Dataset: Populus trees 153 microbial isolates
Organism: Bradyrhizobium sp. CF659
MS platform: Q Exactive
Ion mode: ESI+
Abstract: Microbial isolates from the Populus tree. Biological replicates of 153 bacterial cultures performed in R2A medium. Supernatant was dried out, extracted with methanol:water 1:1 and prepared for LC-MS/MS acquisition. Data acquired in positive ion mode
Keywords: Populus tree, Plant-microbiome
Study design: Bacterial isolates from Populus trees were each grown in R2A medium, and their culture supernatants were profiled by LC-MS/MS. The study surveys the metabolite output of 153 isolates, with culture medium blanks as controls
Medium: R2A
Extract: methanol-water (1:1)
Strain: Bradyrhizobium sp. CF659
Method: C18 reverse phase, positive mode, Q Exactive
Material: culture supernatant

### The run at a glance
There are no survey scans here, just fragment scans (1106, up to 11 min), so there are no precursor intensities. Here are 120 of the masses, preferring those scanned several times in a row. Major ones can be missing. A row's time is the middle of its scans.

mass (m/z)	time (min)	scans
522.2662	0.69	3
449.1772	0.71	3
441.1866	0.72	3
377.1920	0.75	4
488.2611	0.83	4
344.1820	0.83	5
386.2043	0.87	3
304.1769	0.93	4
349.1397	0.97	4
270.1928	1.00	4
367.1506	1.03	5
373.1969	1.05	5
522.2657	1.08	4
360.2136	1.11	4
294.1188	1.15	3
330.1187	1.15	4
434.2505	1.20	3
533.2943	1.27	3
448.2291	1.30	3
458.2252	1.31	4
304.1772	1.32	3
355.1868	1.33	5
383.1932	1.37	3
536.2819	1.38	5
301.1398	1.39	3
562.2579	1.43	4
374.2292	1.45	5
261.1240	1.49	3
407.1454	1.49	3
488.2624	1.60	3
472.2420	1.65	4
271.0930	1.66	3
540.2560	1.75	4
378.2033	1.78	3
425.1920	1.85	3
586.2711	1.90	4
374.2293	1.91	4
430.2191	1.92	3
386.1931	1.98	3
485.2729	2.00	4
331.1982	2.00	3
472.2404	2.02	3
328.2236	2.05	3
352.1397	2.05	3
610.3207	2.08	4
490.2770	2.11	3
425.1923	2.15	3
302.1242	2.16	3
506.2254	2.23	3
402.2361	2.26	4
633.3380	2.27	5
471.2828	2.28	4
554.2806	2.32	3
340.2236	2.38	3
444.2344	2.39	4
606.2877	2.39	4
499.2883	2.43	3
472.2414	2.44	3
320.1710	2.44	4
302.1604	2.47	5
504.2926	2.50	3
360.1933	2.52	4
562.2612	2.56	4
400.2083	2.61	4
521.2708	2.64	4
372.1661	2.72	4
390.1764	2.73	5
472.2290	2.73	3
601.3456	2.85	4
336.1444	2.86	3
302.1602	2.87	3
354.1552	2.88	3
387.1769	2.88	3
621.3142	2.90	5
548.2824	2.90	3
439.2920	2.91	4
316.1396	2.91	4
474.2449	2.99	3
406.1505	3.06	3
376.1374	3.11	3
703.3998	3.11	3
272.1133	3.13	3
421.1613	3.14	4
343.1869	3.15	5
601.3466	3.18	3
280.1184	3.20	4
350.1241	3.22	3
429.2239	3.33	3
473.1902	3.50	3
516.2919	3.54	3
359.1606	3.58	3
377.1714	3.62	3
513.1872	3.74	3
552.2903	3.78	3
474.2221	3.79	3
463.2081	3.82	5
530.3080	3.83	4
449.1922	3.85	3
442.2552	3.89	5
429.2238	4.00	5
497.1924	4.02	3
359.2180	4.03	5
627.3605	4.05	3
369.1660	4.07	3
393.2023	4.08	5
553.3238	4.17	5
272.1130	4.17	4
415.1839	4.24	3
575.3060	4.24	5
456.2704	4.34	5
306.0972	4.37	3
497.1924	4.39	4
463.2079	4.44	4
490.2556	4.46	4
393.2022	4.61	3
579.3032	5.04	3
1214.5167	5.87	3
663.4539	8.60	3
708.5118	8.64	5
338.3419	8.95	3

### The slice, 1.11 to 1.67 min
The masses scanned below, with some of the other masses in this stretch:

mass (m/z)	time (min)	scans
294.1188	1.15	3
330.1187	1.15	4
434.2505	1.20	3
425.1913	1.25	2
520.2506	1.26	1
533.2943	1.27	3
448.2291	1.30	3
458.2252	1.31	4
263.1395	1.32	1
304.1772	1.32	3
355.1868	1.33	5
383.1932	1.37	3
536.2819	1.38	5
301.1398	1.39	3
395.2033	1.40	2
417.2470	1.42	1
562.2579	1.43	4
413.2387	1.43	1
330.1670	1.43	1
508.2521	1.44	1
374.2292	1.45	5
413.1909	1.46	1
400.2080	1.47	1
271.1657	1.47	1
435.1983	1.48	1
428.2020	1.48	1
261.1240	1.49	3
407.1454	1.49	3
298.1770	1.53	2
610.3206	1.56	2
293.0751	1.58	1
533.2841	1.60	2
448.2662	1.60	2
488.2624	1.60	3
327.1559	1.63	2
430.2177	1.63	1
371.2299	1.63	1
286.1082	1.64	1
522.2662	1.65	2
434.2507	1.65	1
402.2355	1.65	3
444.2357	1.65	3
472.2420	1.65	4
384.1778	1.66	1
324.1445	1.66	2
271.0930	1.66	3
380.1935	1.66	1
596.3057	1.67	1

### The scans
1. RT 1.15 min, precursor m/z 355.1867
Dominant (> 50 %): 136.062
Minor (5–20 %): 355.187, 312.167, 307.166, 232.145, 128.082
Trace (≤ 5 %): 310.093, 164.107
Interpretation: By mass alone: 136.062 C5H6N5+, 128.082 C5H10N3O+. Commonly read as 136.062 (protonated adenine), though other structures fit.

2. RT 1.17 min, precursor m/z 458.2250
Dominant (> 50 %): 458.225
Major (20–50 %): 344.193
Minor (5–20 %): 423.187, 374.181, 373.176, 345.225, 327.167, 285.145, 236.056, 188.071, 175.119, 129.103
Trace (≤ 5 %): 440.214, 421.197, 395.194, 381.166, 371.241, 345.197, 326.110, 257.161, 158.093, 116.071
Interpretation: Neutral losses: H2O + NH3 to 423.187. Formula candidates: C19H32N5O8+ 0.56. The first would be C19H31N5O8 as [M+H]+. If C19H32N5O8+: fragment formulas: 440.214 C19H30N5O7+, 423.187 C19H27N4O7+, 395.194 C18H27N4O6+, 381.166 C18H25N2O7+, 374.181 C17H28NO8+, 344.193 C14H26N5O5+, 327.167 C14H23N4O5+, 326.110 C12H16N5O6+, 285.145 C13H21N2O5+, 257.161 C11H21N4O3+, 236.056 C11H10NO5+, 188.071 C11H10NO2+, 175.119 C6H15N4O2+, 158.093 C6H12N3O2+, 116.071 C5H10NO2+.

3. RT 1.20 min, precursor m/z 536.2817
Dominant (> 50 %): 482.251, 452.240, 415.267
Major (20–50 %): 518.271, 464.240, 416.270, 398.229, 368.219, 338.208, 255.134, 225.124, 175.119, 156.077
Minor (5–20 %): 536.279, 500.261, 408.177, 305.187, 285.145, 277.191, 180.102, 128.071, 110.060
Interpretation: Neutral losses: H2O to 518.271, 2 H2O to 500.261, 3 H2O to 482.251. By mass alone: 156.077 C6H10N3O2+, 128.071 C6H10NO2+, 110.060 C6H8NO+.

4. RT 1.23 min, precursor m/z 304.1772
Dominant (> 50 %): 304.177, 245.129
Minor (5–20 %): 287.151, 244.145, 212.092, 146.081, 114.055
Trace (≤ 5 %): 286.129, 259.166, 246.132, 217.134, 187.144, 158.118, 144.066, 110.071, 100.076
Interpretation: Tentatively N=C(N)NCCCC1NC(=O)C(Cc2ccccc2)NC1=O or a related isomer (C15H21N5O2, [M+H]+). Class: Carboxylic acids and derivatives.
Peak formulas, by exact mass: 304.177 C15H22N5O2+ (precursor); 287.151 C15H19N4O2+; 245.129 C14H17N2O2+; 244.145 C14H18N3O+; 217.134 C13H17N2O+; 187.144 C9H19N2O2+; 158.118 C8H16NO2+; 114.055 C5H8NO2+; 110.071 C5H8N3+; 100.076 C5H10NO+

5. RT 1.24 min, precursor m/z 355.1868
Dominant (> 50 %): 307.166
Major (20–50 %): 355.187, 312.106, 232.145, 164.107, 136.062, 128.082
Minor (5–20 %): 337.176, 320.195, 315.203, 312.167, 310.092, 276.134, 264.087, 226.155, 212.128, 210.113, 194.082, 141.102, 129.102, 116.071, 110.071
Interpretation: Tentative composition C17H27N2O6+. May be an in-source fragment.

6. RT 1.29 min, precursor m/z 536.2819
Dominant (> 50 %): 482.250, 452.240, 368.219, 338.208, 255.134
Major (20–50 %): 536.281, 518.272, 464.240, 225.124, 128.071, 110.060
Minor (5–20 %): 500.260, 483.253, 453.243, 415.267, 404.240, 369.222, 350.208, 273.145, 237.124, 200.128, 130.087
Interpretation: Neutral losses: H2O to 518.272, 2 H2O to 500.260, 3 H2O to 482.250, C5H8O4 to 404.240. By mass alone: 130.087 C6H12NO2+, 128.071 C6H10NO2+, 110.060 C6H8NO+. Formula candidates: C23H42N3O11+ 0.27.

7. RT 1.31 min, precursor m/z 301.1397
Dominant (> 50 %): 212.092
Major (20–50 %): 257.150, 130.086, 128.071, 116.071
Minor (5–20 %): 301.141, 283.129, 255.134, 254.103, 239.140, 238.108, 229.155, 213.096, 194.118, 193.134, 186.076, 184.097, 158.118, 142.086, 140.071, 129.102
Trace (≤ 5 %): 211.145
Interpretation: Likely formula C13H20N2O6 ([M+H]+, ion C13H21N2O6+).
Peak formulas, by exact mass: 301.141 C13H21N2O6+ (precursor); 283.129 C13H19N2O5+; 257.150 C12H21N2O4+; 255.134 C12H19N2O4+; 254.103 C12H16NO5+; 239.140 C12H19N2O3+; 238.108 C12H16NO4+; 229.155 C11H21N2O3+; 212.092 C10H14NO4+; 211.145 C11H19N2O2+; 194.118 C11H16NO2+; 193.134 C11H17N2O+; 186.076 C8H12NO4+; 184.097 C9H14NO3+; 158.118 C8H16NO2+; 142.086 C7H12NO2+; 140.071 C7H10NO2+; 130.086 C6H12NO2+; 128.071 C6H10NO2+; 116.071 C5H10NO2+

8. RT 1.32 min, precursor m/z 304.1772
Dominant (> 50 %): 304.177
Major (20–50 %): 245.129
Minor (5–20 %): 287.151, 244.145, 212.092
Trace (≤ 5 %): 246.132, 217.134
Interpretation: Tentatively N=C(N)NCCCC1NC(=O)C(Cc2ccccc2)NC1=O or a related isomer (C15H21N5O2, [M+H]+). Class: Carboxylic acids and derivatives.
Peak formulas, by exact mass: 304.177 C15H22N5O2+ (precursor); 287.151 C15H19N4O2+; 245.129 C14H17N2O2+; 244.145 C14H18N3O+; 217.134 C13H17N2O+

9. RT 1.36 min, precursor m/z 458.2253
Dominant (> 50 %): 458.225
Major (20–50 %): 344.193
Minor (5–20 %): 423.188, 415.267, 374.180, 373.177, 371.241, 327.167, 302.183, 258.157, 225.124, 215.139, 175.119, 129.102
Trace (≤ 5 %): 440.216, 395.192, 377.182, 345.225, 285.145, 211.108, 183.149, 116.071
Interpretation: Neutral losses: H2O + NH3 to 423.188. By mass alone: 116.071 C5H10NO2+.

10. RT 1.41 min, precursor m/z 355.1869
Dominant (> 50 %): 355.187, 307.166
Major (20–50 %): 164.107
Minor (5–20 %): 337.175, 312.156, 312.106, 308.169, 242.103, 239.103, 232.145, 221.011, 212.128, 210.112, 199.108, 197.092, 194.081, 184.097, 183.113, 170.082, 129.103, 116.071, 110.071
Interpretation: Tentative composition C17H27N2O6+. A better scan would help confirm this.
Peak formulas, by exact mass: 355.187 C17H27N2O6+ (precursor); 337.175 C17H25N2O5+; 307.166 C16H23N2O4+; 242.103 C11H16NO5+; 239.103 C11H15N2O4+; 212.128 C11H18NO3+; 210.112 C11H16NO3+; 199.108 C9H15N2O3+; 197.092 C9H13N2O3+; 194.081 C10H12NO3+; 184.097 C9H14NO3+; 183.113 C9H15N2O2+; 170.082 C8H12NO3+; 164.107 C10H14NO+; 116.071 C5H10NO2+

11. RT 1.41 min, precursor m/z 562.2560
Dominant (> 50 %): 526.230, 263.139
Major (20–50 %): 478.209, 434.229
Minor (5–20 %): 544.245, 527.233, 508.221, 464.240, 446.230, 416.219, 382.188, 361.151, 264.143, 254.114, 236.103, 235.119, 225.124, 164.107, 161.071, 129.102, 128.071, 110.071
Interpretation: Neutral losses: H2O to 544.245. By mass alone: 164.107 C10H14NO+, 128.071 C6H10NO2+, 110.071 C5H8N3+.

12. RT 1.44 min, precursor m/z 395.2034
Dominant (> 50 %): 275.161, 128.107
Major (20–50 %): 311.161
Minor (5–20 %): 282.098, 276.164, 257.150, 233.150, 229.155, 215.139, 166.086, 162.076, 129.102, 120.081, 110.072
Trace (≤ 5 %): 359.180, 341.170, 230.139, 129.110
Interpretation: Neutral losses: C6H10O5 to 233.150. By mass alone: 162.076 C6H12NO4+, 128.107 C7H14NO+, 120.081 C8H10N+, 110.072 C5H8N3+. Formula candidates: C17H35N2O4S2+ 0.23; C17H27N6O5+ 0.09.

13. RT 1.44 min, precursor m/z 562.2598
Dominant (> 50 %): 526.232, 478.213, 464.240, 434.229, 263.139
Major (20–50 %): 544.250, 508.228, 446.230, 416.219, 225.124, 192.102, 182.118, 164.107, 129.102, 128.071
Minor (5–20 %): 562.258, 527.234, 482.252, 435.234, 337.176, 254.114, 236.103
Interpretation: Neutral losses: H2O to 544.250, 3 H2O to 508.228. By mass alone: 164.107 C10H14NO+, 128.071 C6H10NO2+.

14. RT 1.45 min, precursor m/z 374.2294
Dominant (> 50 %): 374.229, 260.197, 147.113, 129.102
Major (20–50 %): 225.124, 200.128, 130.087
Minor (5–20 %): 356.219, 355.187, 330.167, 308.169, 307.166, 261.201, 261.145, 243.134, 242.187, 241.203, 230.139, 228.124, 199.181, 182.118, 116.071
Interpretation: Likely formula C17H31N3O6 ([M+H]+, ion C17H32N3O6+).
Peak formulas, by exact mass: 374.229 C17H32N3O6+ (precursor); 356.219 C17H30N3O5+; 330.167 C14H24N3O6+; 307.166 C16H23N2O4+; 261.145 C11H21N2O5+; 260.197 C12H26N3O3+; 243.134 C11H19N2O4+; 242.187 C12H24N3O2+; 230.139 C11H20NO4+; 228.124 C11H18NO4+; 225.124 C11H17N2O3+; 200.128 C10H18NO3+; 199.181 C11H23N2O+; 182.118 C10H16NO2+; 147.113 C6H15N2O2+; 130.087 C6H12NO2+; 116.071 C5H10NO2+

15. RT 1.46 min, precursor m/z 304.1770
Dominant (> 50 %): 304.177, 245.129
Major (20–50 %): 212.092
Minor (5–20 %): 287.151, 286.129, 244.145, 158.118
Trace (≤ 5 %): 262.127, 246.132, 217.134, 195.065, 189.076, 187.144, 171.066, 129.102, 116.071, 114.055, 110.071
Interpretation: Likely formula C15H21N5O2 ([M+H]+, ion C15H22N5O2+). Class: Carboxylic acids and derivatives.
Peak formulas, by exact mass: 304.177 C15H22N5O2+ (precursor); 287.151 C15H19N4O2+; 245.129 C14H17N2O2+; 244.145 C14H18N3O+; 217.134 C13H17N2O+; 187.144 C9H19N2O2+; 158.118 C8H16NO2+; 116.071 C5H10NO2+; 114.055 C5H8NO2+; 110.071 C5H8N3+
Possible structures for C15H21N5O2 [M+H]+ (probability): 0.43 N=C(N)NCCCC1NC(=O)C(Cc2ccccc2)NC1=O; 0.57 something else

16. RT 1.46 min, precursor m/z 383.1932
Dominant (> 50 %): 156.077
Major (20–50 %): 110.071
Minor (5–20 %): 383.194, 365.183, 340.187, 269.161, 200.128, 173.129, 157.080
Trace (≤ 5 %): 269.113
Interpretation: Likely formula C17H26N4O6 ([M+H]+, ion C17H27N4O6+).
Peak formulas, by exact mass: 383.194 C17H27N4O6+ (precursor); 365.183 C17H25N4O5+; 340.187 C16H26N3O5+; 269.161 C12H21N4O3+; 269.113 C12H17N2O5+; 200.128 C10H18NO3+; 173.129 C8H17N2O2+; 156.077 C6H10N3O2+; 110.071 C5H8N3+
Possible structures for C17H26N4O6 [M+H]+ (probability): 0.14 CC(C)CC(NC(=O)CCCC(=O)O)C(=O)NC(Cc1cnc[nH]1)C(=O)O (in silico); 0.86 something else

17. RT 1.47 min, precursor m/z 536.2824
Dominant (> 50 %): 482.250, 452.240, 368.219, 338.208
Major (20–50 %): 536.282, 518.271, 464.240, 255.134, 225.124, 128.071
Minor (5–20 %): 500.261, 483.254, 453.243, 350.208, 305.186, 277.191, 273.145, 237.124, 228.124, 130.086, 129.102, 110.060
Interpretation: Neutral losses: H2O to 518.271, 2 H2O to 500.261, 3 H2O to 482.250. By mass alone: 130.086 C6H12NO2+, 128.071 C6H10NO2+, 110.060 C6H8NO+. Formula candidates: C23H42N3O11+ 0.22.

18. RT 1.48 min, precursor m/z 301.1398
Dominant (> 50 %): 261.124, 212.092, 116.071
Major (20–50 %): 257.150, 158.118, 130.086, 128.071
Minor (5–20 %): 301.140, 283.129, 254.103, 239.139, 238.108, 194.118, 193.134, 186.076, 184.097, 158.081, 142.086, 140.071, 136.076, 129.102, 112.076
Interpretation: Likely formula C13H20N2O6 ([M+H]+, ion C13H21N2O6+). Class: Carboxylic acids and derivatives.
Peak formulas, by exact mass: 301.140 C13H21N2O6+ (precursor); 283.129 C13H19N2O5+; 257.150 C12H21N2O4+; 254.103 C12H16NO5+; 239.139 C12H19N2O3+; 238.108 C12H16NO4+; 212.092 C10H14NO4+; 194.118 C11H16NO2+; 193.134 C11H17N2O+; 186.076 C8H12NO4+; 184.097 C9H14NO3+; 158.118 C8H16NO2+; 158.081 C7H12NO3+; 142.086 C7H12NO2+; 140.071 C7H10NO2+; 136.076 C8H10NO+; 130.086 C6H12NO2+; 128.071 C6H10NO2+; 116.071 C5H10NO2+; 112.076 C6H10NO+

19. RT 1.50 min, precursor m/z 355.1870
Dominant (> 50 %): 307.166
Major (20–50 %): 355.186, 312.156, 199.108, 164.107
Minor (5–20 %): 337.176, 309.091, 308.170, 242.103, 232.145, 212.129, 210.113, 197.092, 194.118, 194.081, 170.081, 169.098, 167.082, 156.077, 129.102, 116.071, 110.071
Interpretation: Tentative composition C17H27N2O6+. A better scan would help confirm this.
Peak formulas, by exact mass: 355.186 C17H27N2O6+ (precursor); 337.176 C17H25N2O5+; 312.156 C16H24O6+•; 307.166 C16H23N2O4+; 242.103 C11H16NO5+; 212.129 C11H18NO3+; 210.113 C11H16NO3+; 199.108 C9H15N2O3+; 197.092 C9H13N2O3+; 194.118 C11H16NO2+; 194.081 C10H12NO3+; 170.081 C8H12NO3+; 169.098 C8H13N2O2+; 167.082 C8H11N2O2+; 164.107 C10H14NO+; 116.071 C5H10NO2+

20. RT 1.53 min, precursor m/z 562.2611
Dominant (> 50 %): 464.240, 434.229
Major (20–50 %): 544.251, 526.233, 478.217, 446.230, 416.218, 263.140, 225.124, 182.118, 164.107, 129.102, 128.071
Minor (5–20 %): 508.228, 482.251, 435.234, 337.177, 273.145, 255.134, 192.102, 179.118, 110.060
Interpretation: Tentative composition C24H40N3O12+. This ion alone may not settle the call.
Peak formulas, by exact mass: 544.251 C24H38N3O11+; 508.228 C24H34N3O9+; 482.251 C23H36N3O8+; 464.240 C23H34N3O7+; 446.230 C23H32N3O6+; 434.229 C22H32N3O6+; 416.218 C22H30N3O5+; 337.177 C17H25N2O5+; 273.145 C12H21N2O5+; 263.140 C14H19N2O3+; 255.134 C12H19N2O4+; 225.124 C11H17N2O3+; 192.102 C11H14NO2+; 182.118 C10H16NO2+; 179.118 C10H15N2O+; 164.107 C10H14NO+; 128.071 C6H10NO2+; 110.060 C6H8NO+

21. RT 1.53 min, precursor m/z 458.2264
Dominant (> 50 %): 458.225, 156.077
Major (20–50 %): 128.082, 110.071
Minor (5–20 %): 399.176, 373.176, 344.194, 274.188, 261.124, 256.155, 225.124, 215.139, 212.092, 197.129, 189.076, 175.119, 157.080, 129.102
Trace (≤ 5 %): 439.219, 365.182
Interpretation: By mass alone: 156.077 C6H10N3O2+, 128.082 C5H10N3O+, 110.071 C5H8N3+. Commonly read as 110.071 (histidine immonium), though other structures fit.

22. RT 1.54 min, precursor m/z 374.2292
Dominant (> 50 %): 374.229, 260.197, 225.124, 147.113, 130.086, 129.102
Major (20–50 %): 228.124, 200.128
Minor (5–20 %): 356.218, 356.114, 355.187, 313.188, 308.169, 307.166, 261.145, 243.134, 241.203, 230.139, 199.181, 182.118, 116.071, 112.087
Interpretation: Likely formula C17H31N3O6 ([M+H]+, ion C17H32N3O6+).
Peak formulas, by exact mass: 374.229 C17H32N3O6+ (precursor); 356.218 C17H30N3O5+; 313.188 C16H27NO5+•; 307.166 C16H23N2O4+; 261.145 C11H21N2O5+; 260.197 C12H26N3O3+; 243.134 C11H19N2O4+; 230.139 C11H20NO4+; 228.124 C11H18NO4+; 225.124 C11H17N2O3+; 200.128 C10H18NO3+; 199.181 C11H23N2O+; 182.118 C10H16NO2+; 147.113 C6H15N2O2+; 130.086 C6H12NO2+; 116.071 C5H10NO2+; 112.087 C5H10N3+

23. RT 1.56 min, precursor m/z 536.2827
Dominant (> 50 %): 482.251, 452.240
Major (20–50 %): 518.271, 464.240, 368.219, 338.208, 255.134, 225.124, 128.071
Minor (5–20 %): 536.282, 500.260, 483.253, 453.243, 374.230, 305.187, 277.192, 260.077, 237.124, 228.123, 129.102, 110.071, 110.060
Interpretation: Neutral losses: H2O to 518.271, 3 H2O to 482.251, C6H10O5 to 374.230. By mass alone: 128.071 C6H10NO2+, 110.071 C5H8N3+, 110.060 C6H8NO+. Formula candidates: C23H42N3O11+ 0.27.

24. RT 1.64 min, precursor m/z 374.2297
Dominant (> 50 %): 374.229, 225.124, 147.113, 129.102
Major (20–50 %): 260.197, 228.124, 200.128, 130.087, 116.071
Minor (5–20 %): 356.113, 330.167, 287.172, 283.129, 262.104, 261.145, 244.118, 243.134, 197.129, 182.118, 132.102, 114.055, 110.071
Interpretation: Likely formula C17H31N3O6 ([M+H]+, ion C17H32N3O6+).
Peak formulas, by exact mass: 374.229 C17H32N3O6+ (precursor); 330.167 C14H24N3O6+; 262.104 C9H16N3O6+; 261.145 C11H21N2O5+; 260.197 C12H26N3O3+; 244.118 C11H18NO5+; 243.134 C11H19N2O4+; 228.124 C11H18NO4+; 225.124 C11H17N2O3+; 200.128 C10H18NO3+; 197.129 C10H17N2O2+; 182.118 C10H16NO2+; 147.113 C6H15N2O2+; 132.102 C6H14NO2+; 130.087 C6H12NO2+; 116.071 C5H10NO2+; 114.055 C5H8NO2+; 110.071 C5H8N3+

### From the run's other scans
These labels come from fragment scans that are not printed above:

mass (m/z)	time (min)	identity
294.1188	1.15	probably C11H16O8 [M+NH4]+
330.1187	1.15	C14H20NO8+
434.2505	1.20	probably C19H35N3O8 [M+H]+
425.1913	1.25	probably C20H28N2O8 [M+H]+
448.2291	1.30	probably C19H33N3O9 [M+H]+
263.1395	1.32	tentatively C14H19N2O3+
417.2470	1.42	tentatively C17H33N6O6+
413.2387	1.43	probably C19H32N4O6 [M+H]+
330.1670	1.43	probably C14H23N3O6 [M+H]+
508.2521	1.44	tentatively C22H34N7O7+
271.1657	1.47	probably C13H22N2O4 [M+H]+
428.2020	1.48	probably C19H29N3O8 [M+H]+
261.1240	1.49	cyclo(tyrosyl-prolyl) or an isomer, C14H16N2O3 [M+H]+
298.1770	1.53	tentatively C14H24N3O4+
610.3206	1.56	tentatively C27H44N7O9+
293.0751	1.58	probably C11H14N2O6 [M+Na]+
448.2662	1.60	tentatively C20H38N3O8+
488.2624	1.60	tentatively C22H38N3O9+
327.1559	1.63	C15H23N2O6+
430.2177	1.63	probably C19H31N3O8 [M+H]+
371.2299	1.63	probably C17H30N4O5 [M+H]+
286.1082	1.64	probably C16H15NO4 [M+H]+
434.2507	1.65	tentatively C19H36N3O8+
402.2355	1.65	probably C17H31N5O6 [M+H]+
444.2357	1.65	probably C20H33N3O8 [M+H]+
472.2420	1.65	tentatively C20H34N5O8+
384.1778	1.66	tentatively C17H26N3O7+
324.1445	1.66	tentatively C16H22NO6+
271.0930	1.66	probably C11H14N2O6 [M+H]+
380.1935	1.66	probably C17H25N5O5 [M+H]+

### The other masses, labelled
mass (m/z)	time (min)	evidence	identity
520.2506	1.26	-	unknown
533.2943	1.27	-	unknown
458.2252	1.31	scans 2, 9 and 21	unknown
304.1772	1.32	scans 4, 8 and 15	tentatively N=C(N)NCCCC1NC(=O)C(Cc2ccccc2)NC1=O or an isomer, C15H21N5O2 [M+H]+
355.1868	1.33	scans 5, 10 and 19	tentatively C17H27N2O6+
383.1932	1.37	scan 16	probably C17H26N4O6 [M+H]+
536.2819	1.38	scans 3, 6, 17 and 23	unknown
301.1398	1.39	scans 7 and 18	probably C13H20N2O6 [M+H]+
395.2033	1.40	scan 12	unknown
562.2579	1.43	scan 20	tentatively C24H40N3O12+
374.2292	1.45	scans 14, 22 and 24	probably C17H31N3O6 [M+H]+
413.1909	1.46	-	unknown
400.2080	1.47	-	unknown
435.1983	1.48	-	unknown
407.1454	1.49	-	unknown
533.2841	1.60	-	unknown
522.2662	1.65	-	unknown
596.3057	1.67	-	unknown